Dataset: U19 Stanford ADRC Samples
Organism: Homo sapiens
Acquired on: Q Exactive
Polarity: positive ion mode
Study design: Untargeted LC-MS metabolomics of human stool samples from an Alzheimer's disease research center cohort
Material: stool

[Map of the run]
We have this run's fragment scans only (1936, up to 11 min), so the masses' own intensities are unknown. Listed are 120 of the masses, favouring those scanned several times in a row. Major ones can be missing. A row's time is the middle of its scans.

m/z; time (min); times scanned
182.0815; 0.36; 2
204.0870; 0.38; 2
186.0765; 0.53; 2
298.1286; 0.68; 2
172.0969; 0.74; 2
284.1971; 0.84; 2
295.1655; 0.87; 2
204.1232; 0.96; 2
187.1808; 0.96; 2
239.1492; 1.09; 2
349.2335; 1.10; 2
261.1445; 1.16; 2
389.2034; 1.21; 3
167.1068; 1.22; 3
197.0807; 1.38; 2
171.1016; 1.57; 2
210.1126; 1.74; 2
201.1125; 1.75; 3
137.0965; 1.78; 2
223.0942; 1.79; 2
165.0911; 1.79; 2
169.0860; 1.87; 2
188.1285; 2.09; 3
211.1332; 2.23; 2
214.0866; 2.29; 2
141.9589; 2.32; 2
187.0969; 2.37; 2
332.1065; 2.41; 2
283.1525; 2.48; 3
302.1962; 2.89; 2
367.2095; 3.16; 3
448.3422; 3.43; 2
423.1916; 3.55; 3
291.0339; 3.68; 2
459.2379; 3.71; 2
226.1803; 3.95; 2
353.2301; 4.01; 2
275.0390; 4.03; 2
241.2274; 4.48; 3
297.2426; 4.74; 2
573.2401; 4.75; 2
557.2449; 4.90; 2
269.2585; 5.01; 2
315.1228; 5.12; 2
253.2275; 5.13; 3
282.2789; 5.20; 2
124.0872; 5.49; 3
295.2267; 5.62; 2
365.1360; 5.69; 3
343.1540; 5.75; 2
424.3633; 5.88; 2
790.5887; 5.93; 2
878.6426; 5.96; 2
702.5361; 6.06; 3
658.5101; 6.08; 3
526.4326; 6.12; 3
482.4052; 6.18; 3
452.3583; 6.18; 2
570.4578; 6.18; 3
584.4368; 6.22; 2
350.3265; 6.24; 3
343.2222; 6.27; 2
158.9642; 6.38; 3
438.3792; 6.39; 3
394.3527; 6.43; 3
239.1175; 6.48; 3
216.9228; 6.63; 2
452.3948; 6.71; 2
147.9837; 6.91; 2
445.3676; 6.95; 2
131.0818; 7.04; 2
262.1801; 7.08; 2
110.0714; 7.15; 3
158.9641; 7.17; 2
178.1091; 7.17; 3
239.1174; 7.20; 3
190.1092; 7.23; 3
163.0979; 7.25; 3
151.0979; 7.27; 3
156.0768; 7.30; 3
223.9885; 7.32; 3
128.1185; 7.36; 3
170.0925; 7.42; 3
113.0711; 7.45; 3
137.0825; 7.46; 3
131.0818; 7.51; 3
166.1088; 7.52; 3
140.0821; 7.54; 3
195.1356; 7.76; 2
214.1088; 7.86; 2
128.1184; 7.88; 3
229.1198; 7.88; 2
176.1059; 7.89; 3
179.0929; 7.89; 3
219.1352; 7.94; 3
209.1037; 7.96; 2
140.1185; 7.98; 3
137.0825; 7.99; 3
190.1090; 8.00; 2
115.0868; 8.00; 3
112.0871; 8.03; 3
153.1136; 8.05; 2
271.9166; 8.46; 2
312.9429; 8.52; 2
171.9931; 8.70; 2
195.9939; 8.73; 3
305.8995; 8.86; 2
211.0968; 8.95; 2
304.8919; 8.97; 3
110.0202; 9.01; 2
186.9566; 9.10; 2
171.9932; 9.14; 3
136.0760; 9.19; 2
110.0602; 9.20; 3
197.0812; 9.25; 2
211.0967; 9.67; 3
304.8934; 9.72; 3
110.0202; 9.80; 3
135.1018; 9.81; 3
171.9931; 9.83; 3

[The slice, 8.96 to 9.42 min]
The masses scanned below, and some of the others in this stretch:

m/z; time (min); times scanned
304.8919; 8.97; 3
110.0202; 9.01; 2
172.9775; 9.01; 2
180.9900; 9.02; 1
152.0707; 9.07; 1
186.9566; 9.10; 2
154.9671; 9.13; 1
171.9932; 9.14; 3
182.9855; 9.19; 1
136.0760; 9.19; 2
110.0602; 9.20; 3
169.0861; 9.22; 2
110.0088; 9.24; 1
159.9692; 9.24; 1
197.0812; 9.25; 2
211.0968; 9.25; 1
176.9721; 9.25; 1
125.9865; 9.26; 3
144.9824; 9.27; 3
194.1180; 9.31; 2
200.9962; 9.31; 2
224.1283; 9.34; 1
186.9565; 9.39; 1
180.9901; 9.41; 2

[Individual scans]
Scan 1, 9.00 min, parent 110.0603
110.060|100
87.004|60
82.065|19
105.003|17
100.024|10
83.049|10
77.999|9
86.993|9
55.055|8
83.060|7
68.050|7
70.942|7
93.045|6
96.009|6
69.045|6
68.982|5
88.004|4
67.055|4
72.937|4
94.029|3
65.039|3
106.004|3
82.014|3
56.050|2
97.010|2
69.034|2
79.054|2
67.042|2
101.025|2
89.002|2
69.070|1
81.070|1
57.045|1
Ion formula probably C6H8NO+. A better scan would help confirm this.

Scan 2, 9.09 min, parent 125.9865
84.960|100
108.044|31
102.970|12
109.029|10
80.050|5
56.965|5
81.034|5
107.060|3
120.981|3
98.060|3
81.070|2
Probably not a sample metabolite as such: calcium adduct ion, CaC3H4NO2+. Confidence 0.65.

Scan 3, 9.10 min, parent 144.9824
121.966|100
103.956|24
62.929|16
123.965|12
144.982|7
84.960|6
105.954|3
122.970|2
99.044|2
Likely inorganic or metal-containing ion. Confidence 0.80.

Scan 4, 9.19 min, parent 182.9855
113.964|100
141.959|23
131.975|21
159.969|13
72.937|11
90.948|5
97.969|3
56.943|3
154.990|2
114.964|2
Likely inorganic or metal-containing ion. Confidence 0.80.

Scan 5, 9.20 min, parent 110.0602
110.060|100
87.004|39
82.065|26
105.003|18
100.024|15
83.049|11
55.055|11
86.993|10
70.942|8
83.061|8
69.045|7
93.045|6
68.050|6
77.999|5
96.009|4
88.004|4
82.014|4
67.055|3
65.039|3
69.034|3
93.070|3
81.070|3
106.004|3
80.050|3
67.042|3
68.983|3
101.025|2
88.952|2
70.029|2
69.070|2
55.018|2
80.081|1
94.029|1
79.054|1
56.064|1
The ion is C6H8NO+. A better scan would help confirm this.

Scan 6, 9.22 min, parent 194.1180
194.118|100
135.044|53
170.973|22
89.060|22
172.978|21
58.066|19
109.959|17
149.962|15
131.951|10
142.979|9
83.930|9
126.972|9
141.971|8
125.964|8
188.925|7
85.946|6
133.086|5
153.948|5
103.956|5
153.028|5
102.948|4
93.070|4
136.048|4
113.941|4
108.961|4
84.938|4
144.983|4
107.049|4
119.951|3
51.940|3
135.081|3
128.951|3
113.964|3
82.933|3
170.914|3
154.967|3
Ion formula probably C11H16NO2+.

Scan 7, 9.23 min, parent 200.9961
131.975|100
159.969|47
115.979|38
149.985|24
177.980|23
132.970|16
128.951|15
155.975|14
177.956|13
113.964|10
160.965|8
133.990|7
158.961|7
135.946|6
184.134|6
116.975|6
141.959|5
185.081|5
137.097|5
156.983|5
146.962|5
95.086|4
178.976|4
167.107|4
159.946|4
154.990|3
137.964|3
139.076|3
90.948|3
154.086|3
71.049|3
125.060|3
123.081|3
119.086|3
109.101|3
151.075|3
Likely inorganic or metal-containing ion. Confidence 0.80.

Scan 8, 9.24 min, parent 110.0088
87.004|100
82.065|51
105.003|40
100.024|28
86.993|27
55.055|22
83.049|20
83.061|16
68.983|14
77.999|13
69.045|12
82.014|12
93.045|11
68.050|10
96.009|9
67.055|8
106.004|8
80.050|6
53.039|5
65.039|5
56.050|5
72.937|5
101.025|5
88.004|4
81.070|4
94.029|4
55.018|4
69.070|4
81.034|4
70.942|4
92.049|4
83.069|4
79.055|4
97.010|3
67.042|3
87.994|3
Probably not a sample metabolite as such: magnesium adduct ion, MgC3H4NO2+. Confidence 0.79.

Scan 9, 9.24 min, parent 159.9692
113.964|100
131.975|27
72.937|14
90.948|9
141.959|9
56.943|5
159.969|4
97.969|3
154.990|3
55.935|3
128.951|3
Likely inorganic or metal-containing ion. Confidence 0.80.

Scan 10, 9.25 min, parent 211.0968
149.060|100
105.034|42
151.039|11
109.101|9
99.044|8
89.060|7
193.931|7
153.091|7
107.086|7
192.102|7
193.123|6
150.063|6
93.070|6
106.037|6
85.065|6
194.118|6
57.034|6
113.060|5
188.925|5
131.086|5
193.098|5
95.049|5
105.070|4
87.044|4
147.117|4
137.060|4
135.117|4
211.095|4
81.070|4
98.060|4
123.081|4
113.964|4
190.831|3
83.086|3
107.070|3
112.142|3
Tentatively 2-(2-Hydroxyethoxy)ethyl benzoate, O=C(OCCOCCO)c1ccccc1 (C11H14O4, [M+H]+). Confidence 0.63. Class: Benzene and substituted derivatives.
Peak formulas, by exact mass: m/z 57.034 C3H5O+; m/z 85.065 C5H9O+; m/z 87.044 C4H7O2+; m/z 89.060 C4H9O2+; m/z 93.070 C7H9+; m/z 95.049 C6H7O+; m/z 99.044 C5H7O2+; m/z 105.034 C7H5O+; m/z 105.070 C8H9+; m/z 107.086 C8H11+; m/z 109.101 C8H13+; m/z 113.060 C6H9O2+; m/z 131.086 C10H11+; m/z 137.060 C8H9O2+; m/z 149.060 C9H9O2+; m/z 151.039 C8H7O3+; m/z 153.091 C9H13O2+; m/z 211.095 C11H15O4+ precursor
Possible structures for C11H14O4 [M+H]+ (probability): 2-(2-Hydroxyethoxy)ethyl benzoate, O=C(OCCOCCO)c1ccccc1: 0.63; other: 0.37

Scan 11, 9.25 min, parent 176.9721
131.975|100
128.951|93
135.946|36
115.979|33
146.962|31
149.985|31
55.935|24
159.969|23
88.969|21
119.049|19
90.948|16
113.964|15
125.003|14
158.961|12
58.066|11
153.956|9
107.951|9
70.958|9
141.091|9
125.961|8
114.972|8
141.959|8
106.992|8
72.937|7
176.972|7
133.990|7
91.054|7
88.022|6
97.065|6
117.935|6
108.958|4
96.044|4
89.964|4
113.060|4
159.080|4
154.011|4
Likely inorganic or metal-containing ion. Confidence 0.80.

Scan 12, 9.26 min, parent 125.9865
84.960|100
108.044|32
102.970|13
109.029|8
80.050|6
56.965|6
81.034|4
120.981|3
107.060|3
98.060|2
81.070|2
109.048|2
Probably not a sample metabolite as such: calcium adduct ion, CaC3H4NO2+. Confidence 0.65.

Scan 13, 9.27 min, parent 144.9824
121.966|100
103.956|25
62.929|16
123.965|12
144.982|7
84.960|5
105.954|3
Likely inorganic or metal-containing ion. Confidence 0.80.

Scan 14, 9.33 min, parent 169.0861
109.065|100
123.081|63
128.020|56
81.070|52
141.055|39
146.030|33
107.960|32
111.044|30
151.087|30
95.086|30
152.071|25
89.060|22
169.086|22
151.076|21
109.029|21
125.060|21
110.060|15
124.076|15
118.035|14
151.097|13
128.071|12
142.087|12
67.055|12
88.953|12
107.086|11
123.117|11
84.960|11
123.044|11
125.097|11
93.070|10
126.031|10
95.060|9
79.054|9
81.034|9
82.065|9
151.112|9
Likely formula C9H12O3 ([M+H]+, ion C9H13O3+). Confidence 0.78.
Peak formulas, by exact mass: m/z 67.055 C5H7+; m/z 79.054 C6H7+; m/z 81.034 C5H5O+; m/z 81.070 C6H9+; m/z 89.060 C4H9O2+; m/z 93.070 C7H9+; m/z 95.086 C7H11+; m/z 107.086 C8H11+; m/z 109.029 C6H5O2+; m/z 109.065 C7H9O+; m/z 111.044 C6H7O2+; m/z 123.044 C7H7O2+; m/z 123.081 C8H11O+; m/z 125.060 C7H9O2+; m/z 125.097 C8H13O+; m/z 141.055 C7H9O3+; m/z 151.076 C9H11O2+; m/z 169.086 C9H13O3+ precursor
Possible structures for C9H12O3 [M+H]+ (probability): methylhexahydrophthalic anhydride, CC12CCCCC1C(=O)OC2=O: 0.19; 3a-methyl-5,6,7,7a-tetrahydro-3H-1-benzofuran-2,4-dione, CC12CC(=O)OC1CCCC2=O: 0.06; CC12CCC(=O)C1CC(=O)OC2: 0.05; other: 0.70

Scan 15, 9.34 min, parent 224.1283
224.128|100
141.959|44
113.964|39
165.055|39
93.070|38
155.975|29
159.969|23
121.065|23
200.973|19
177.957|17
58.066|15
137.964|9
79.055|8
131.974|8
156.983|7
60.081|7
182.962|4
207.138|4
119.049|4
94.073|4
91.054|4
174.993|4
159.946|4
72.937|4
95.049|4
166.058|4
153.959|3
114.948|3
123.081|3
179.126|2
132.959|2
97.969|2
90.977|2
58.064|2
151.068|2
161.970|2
Ion formula probably C12H18NO3+.

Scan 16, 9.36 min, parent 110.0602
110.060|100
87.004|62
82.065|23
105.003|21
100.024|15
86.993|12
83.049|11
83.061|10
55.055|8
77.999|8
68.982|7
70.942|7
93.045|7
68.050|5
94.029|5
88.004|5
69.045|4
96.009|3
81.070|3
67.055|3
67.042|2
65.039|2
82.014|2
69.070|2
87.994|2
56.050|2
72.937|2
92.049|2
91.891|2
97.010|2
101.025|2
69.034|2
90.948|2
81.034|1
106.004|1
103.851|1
The ion is C6H8NO+. A better scan would help confirm this.

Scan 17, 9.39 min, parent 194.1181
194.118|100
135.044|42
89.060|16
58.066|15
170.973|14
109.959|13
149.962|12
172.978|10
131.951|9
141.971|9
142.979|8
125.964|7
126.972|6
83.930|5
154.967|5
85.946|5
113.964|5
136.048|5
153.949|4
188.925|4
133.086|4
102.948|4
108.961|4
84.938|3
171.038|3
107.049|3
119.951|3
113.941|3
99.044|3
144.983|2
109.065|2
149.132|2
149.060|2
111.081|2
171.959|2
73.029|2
Ion formula probably C11H16NO2+.

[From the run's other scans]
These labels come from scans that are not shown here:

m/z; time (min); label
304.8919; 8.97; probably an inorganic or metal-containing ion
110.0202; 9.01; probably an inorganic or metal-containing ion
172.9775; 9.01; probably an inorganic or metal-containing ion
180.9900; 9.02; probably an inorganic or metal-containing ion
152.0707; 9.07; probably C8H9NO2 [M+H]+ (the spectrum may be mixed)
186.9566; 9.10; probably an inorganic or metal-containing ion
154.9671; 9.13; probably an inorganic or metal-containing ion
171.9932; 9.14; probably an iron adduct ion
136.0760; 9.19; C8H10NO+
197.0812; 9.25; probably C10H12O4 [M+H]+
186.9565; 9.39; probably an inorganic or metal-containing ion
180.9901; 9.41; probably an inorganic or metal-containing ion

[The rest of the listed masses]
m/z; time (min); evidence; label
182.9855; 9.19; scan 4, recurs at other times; probably an inorganic or metal-containing ion (perhaps background, or a peak's tail)
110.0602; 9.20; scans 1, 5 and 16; tentatively C6H8NO+
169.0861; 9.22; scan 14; probably C9H12O3 [M+H]+
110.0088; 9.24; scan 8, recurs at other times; probably a magnesium adduct ion (perhaps background, or a peak's tail)
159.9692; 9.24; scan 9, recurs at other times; probably an inorganic or metal-containing ion (perhaps background, or a peak's tail)
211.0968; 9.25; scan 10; tentatively 2-(2-Hydroxyethoxy)ethyl benzoate, C11H14O4 [M+H]+, usually a lab contaminant
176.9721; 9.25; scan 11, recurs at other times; probably an inorganic or metal-containing ion (perhaps background, or a peak's tail)
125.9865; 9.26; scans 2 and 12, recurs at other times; probably a calcium adduct ion (perhaps background, or a peak's tail)
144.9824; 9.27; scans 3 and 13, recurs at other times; probably an inorganic or metal-containing ion (perhaps background, or a peak's tail)
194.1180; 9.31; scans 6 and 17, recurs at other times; tentatively C11H16NO2+ (perhaps background, or a peak's tail)
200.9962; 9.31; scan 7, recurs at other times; probably an inorganic or metal-containing ion (perhaps background, or a peak's tail)
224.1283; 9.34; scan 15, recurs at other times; tentatively C12H18NO3+ (perhaps background, or a peak's tail)